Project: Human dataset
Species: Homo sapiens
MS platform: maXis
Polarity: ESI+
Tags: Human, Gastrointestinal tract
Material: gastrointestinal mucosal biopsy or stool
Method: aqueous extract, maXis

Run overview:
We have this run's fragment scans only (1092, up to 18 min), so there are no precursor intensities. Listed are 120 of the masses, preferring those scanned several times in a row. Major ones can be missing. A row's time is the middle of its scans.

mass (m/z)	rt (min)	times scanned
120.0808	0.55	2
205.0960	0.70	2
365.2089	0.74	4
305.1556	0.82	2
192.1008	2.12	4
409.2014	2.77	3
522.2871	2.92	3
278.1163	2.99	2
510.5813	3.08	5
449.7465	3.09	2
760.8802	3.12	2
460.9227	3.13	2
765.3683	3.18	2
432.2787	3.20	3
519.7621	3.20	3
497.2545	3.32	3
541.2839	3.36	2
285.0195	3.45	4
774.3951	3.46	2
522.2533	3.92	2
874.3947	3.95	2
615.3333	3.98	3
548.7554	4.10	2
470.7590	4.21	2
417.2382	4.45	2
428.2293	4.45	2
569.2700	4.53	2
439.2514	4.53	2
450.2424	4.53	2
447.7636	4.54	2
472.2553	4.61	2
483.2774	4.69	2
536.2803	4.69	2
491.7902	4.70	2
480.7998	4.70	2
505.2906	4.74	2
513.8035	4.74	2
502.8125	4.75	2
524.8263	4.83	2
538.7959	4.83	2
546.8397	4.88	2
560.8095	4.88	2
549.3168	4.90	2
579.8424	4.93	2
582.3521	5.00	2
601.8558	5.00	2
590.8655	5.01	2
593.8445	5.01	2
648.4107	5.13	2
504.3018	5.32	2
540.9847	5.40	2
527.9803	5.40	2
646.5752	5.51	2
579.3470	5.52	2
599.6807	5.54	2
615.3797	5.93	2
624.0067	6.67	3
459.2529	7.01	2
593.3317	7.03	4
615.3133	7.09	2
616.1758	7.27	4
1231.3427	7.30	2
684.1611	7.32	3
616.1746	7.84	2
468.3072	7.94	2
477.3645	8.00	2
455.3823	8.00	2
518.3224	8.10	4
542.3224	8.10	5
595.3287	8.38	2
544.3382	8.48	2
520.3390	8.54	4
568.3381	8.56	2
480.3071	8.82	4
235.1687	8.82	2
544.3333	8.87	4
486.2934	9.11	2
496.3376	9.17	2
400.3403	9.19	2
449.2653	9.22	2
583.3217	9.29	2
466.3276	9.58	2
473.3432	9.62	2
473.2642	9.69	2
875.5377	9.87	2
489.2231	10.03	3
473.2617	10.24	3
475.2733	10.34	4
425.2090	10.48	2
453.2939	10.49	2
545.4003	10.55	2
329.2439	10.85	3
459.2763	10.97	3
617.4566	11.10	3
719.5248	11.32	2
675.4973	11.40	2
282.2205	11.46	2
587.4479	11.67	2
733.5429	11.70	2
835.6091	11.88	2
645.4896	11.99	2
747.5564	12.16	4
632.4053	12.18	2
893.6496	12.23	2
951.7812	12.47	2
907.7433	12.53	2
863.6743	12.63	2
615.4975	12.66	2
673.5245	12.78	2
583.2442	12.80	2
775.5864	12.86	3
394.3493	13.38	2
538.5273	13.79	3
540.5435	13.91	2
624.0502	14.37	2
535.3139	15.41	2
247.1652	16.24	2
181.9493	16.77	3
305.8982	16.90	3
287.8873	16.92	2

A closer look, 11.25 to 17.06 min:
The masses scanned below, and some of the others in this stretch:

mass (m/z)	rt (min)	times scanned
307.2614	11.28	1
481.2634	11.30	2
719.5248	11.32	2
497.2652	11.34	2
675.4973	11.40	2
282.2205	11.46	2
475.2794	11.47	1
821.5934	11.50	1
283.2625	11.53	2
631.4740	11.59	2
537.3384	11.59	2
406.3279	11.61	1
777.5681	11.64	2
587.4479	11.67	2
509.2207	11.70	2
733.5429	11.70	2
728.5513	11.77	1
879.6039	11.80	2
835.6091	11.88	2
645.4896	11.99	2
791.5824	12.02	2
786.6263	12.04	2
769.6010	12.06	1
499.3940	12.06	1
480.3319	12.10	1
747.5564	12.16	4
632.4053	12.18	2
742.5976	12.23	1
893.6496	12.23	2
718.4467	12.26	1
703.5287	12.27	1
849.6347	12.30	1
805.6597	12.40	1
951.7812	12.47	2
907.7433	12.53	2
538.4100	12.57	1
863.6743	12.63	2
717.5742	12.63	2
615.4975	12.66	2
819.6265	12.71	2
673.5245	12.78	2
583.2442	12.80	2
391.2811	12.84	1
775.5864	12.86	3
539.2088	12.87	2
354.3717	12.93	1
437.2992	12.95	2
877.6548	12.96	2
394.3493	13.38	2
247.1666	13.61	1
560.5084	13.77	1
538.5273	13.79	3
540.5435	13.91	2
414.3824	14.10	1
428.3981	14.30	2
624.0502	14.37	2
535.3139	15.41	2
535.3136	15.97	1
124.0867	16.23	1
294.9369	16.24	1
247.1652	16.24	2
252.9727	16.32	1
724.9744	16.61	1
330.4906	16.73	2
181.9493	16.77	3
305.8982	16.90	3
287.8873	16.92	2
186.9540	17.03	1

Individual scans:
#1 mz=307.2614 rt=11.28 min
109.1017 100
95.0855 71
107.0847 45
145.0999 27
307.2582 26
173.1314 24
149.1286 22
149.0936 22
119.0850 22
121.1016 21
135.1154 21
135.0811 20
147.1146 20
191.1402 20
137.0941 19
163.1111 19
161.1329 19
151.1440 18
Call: C20H35O2+; most likely C20H34O2 as [M+H]+. No structure assigned. A better scan would help confirm this. Confidence 0.77.
Annotated peaks:
95.0855 = C7H11+
107.0847 = C8H11+
109.1017 = C8H13+ loss of C12H22O2
119.0850 = C9H11+ loss of C11H24O2
121.1016 = C9H13+ loss of C11H22O2
135.0811 = C9H11O+ loss of C11H24O
135.1154 = C10H15+ loss of C10H20O2
145.0999 = C11H13+
161.1329 = C12H17+ loss of C8H18O2
163.1111 = C11H15O+ loss of C9H20O

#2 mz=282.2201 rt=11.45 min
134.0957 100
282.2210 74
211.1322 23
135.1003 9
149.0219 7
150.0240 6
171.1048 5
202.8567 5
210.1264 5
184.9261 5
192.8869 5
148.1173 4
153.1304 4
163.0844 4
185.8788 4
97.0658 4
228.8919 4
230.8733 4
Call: Likely DBDPA, CC(C)(C)c1ccc(Nc2ccc(C(C)(C)C)cc2)cc1 or a close isomer (C20H27N, [M+H]+). Confidence 0.76. Likely class: Benzene and substituted derivatives.
Possible structures for C20H27N [M+H]+ (probability):
DBDPA, CC(C)(C)c1ccc(Nc2ccc(C(C)(C)C)cc2)cc1, p=0.47
N-phenyl-4-(2,4,4-trimethylpentan-2-yl)aniline, CC(C)(C)CC(C)(C)c1ccc(Nc2ccccc2)cc1, p=0.14
not listed, p=0.39
Annotated peaks:
134.0957 = C9H12N+ loss of C11H16
210.1264 = C15H16N+ loss of C5H12
282.2210 = C20H28N+ precursor

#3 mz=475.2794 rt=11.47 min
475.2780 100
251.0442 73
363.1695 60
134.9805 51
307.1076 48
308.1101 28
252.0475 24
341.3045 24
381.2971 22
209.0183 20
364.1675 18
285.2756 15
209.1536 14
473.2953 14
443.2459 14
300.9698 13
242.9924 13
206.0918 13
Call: Ion formula probably C22H45NaO7P+. A better scan would help confirm this.

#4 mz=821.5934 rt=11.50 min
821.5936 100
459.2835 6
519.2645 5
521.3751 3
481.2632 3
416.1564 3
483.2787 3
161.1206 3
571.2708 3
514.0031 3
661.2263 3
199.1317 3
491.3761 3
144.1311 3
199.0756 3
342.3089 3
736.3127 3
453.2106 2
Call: Ion formula probably C46H87NaO8P+. This ion alone may not settle the call.

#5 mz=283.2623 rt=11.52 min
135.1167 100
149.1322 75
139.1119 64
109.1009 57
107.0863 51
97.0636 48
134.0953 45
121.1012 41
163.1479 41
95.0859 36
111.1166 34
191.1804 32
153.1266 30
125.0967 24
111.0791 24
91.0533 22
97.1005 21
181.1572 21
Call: Tentatively the lipid FA 18:1 (C18H34O2, [M+H]+). Confidence 0.51.
Annotated peaks:
91.0533 = C7H7+
95.0859 = C7H11+ loss of C11H24O2
97.0636 = C6H9O+ loss of C12H26O
97.1005 = C7H13+ loss of C11H22O2
107.0863 = C8H11+
109.1009 = C8H13+ loss of C10H22O2
111.0791 = C7H11O+ loss of C11H24O
111.1166 = C8H15+ loss of C10H20O2
121.1012 = C9H13+
125.0967 = C8H13O+ loss of C10H22O
135.1167 = C10H15+
139.1119 = C9H15O+ loss of C9H20O
149.1322 = C11H17+
153.1266 = C10H17O+ loss of C8H18O
181.1572 = C12H21O+ loss of C6H14O

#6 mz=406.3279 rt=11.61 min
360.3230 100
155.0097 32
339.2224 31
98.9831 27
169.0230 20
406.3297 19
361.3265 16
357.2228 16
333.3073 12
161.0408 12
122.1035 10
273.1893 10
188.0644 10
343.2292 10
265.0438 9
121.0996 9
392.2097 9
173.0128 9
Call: Mass differences fit CH2O2 to 360.3230. Low-mass fragments fit 169.0230 C6H5N2O4+.

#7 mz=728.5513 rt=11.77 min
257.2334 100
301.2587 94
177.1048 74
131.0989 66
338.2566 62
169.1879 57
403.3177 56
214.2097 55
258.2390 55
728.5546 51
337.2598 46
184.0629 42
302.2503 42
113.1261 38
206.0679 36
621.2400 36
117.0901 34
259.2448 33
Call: Ion formula probably C41H79NO7P+. A better scan would help confirm this.

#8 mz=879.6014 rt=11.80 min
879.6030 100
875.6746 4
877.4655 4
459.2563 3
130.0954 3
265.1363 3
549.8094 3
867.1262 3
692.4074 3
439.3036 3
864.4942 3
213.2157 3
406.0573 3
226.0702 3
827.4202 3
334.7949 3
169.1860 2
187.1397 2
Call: Ion formula probably C48H89NaO10P+. This ion alone may not settle the call.

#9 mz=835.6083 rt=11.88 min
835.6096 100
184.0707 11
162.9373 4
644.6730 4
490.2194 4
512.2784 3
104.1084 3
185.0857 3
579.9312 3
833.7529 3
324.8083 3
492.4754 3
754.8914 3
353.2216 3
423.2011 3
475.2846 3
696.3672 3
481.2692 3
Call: Ion formula probably C48H85NO8P+. What was isolated is the M+1 isotope of that ion.

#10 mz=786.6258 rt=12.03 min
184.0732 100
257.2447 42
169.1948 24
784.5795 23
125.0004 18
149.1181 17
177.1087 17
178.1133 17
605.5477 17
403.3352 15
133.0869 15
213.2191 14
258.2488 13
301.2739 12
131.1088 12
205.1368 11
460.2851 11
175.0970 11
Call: Low-mass fragments fit 169.1948 C12H25+.

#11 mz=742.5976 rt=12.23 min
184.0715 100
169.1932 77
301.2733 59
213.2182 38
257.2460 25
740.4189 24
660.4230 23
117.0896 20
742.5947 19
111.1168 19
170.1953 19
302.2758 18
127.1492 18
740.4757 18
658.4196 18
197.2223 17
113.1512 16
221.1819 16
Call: Low-mass fragments fit 169.1932 C12H25+, 111.1168 C8H15+.

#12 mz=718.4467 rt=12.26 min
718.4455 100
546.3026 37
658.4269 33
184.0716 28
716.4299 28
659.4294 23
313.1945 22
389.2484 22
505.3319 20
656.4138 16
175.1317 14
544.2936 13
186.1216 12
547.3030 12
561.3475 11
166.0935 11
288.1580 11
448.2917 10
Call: [M+H]+ of PC 32:8, C40H64NO8P (rule-based lipid annotation). Sum composition; the individual chains are not resolved.
Annotated peaks:
175.1317 = C9H19O3+
184.0716 = C5H15NO4P+
313.1945 = C24H25+
505.3319 = C33H45O4+
718.4455 = C40H65NO8P+ precursor

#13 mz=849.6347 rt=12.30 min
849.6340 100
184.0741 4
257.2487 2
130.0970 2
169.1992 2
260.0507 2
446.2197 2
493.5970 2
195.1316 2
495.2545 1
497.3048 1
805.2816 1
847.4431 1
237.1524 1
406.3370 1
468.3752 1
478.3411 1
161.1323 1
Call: Ion formula probably C45H90N2O10P+. This ion alone may not settle the call. Confidence 0.59.
Annotated peaks:
161.1323 = C12H17+
195.1316 = C7H19N2O4+
260.0507 = C6H15NO8P+
849.6340 = C45H90N2O10P+ precursor

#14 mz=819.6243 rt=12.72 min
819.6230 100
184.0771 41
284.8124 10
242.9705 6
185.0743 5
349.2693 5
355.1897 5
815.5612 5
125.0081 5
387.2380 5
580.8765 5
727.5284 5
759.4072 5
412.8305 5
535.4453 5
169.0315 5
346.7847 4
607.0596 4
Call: Ion formula probably C44H88N2O9P+. A better scan would help confirm this.

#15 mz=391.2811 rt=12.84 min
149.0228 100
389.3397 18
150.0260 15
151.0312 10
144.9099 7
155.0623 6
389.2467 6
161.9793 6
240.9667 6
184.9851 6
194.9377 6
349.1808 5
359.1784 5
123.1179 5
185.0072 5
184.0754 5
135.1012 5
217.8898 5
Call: [M+H]+ of C24H38O4; a weak lead is Dioctyl Phthalate, CCCCCCCCOC(=O)c1ccccc1C(=O)OCCCCCCCC or something close to it. Confidence 0.54. Likely class: Benzene and substituted derivatives. A better scan would help confirm this.
Annotated peaks:
135.1012 = C6H15O3+
149.0228 = C8H5O3+

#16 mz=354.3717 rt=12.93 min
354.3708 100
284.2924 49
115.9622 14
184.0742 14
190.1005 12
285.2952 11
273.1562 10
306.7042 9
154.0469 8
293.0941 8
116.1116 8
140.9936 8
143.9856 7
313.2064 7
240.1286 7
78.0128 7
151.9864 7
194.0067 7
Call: Ion formula probably C23H48NO+.

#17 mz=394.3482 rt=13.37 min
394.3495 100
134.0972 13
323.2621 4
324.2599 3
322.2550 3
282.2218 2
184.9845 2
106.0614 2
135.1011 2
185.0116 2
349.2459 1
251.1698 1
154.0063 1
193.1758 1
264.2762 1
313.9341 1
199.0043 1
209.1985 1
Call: Low-mass fragments fit 134.0972 C9H12N+. Tentative formulas, best first: C28H44N+ 0.13.

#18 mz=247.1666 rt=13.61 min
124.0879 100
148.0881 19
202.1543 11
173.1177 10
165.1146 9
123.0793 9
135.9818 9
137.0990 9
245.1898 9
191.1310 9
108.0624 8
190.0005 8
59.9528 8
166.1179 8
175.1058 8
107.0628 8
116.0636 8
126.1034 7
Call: Ion formula probably C16H23O2+. A better scan would help confirm this. Confidence 0.88.
Annotated peaks:
123.0793 = C8H11O+ loss of C8H12O

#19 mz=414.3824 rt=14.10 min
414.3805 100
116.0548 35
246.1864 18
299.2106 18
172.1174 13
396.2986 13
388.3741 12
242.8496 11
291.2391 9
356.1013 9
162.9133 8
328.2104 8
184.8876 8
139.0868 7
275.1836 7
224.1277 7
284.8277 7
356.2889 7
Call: Low-mass fragments fit 172.1174 C6H14N5O+, 139.0868 C7H11N2O+.

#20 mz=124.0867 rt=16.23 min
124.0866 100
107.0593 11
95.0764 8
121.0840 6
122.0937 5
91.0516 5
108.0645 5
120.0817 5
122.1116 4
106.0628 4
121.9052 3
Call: C6H10N3+; most likely C6H9N3 as [M+H]+. No structure assigned.

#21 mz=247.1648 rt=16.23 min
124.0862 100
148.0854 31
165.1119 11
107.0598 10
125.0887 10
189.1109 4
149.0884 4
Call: Appears at about the same time as scan 20, and together they fit one molecule, C6H9N3, as [M+H]+ there and [2M+H]+ here. So this ion is probably C12H19N6+.
Annotated peaks:
107.0598 = C6H7N2+ loss of C6H12N4
124.0862 = C6H10N3+ loss of C6H9N3
148.0854 = C8H10N3+ loss of C4H9N3
165.1119 = C8H13N4+ loss of C4H6N2

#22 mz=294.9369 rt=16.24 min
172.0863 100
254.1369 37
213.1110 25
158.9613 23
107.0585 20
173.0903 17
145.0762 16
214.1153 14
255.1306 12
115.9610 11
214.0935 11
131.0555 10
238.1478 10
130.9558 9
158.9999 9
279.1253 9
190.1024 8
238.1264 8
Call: Reads as salt cluster ion. A better scan would help confirm this. Confidence 0.64.

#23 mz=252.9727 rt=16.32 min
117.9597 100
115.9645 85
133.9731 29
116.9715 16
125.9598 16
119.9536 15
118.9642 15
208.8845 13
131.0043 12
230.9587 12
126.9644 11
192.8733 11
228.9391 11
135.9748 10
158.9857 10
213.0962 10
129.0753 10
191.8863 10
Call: Reads as inorganic or metal-containing ion. A better scan would help confirm this. Confidence 0.78.

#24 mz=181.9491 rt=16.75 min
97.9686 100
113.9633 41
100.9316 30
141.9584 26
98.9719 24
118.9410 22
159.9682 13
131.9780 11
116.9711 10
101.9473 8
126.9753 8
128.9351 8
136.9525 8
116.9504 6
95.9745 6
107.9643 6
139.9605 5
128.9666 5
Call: Reads as inorganic or metal-containing ion. Confidence 0.80.

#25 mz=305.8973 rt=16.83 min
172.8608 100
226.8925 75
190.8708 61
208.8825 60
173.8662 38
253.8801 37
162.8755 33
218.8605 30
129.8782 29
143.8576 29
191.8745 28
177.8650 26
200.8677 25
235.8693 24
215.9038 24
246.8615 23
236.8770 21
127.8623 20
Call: Reads as inorganic or metal-containing ion. A better scan would help confirm this. Confidence 0.54.

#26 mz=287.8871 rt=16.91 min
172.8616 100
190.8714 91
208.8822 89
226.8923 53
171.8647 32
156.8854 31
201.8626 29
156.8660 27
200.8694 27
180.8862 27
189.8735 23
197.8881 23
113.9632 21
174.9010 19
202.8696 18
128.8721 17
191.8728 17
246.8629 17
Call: Reads as inorganic or metal-containing ion. Confidence 0.80.

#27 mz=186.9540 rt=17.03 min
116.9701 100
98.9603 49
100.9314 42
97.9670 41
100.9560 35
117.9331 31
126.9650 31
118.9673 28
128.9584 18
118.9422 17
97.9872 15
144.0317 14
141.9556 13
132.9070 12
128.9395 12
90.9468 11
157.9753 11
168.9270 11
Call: Reads as inorganic or metal-containing ion. A better scan would help confirm this. Confidence 0.76.

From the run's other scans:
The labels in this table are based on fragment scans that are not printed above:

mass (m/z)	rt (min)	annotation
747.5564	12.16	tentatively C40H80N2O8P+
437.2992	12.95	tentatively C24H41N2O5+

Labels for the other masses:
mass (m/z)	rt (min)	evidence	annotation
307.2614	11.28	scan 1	probably C20H34O2 [M+H]+
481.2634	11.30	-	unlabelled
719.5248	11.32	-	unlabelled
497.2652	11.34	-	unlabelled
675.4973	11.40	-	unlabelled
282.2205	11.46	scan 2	likely DBDPA or an isomer, C20H27N [M+H]+, usually a lab contaminant
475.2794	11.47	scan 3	tentatively C22H45NaO7P+
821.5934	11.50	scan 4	tentatively C46H87NaO8P+
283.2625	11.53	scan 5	tentatively FA 18:1, C18H34O2 [M+H]+
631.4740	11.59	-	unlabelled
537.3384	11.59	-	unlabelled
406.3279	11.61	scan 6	unlabelled
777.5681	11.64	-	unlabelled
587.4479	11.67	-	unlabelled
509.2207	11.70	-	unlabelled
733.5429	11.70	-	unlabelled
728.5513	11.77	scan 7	tentatively C41H79NO7P+
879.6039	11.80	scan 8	tentatively C48H89NaO10P+
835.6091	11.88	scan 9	perhaps an isotope peak of C48H85NO8P+
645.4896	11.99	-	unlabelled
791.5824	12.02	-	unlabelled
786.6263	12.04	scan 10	unlabelled
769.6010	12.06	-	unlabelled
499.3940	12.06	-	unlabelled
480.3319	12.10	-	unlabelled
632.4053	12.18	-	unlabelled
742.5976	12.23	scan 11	unlabelled
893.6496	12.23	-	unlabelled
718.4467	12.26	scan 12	PC 32:8, C40H64NO8P [M+H]+
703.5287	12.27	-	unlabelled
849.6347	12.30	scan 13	tentatively C45H90N2O10P+
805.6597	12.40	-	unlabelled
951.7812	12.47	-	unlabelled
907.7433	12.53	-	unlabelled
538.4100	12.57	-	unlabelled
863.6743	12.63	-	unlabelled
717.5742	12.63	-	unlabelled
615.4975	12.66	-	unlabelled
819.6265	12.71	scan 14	tentatively C44H88N2O9P+
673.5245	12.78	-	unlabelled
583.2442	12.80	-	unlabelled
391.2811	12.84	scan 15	tentatively Dioctyl Phthalate or an isomer, C24H38O4 [M+H]+, usually a lab contaminant
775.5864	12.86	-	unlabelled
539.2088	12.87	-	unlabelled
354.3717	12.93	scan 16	tentatively C23H48NO+
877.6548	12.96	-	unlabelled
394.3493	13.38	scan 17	unlabelled
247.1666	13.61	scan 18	tentatively C16H23O2+
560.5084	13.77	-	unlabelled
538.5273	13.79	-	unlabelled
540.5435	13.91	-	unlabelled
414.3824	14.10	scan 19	unlabelled
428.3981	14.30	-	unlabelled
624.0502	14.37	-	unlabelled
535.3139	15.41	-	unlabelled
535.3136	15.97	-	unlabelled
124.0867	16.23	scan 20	probably C6H9N3 [M+H]+
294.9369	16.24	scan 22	probably a salt cluster ion
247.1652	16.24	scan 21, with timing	probably [2M+H]+ of the molecule that gives 124.0867 (C6H9N3)
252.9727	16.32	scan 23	probably an inorganic or metal-containing ion
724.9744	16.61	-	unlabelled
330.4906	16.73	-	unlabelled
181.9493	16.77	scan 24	probably an inorganic or metal-containing ion
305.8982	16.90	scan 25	probably an inorganic or metal-containing ion
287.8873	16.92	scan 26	probably an inorganic or metal-containing ion
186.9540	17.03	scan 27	probably an inorganic or metal-containing ion

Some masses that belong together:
- At 16.23 min, 2 masses probably come from one molecule, C6H9N3: 124.0867 [M+H]+ and 247.1652 [2M+H]+.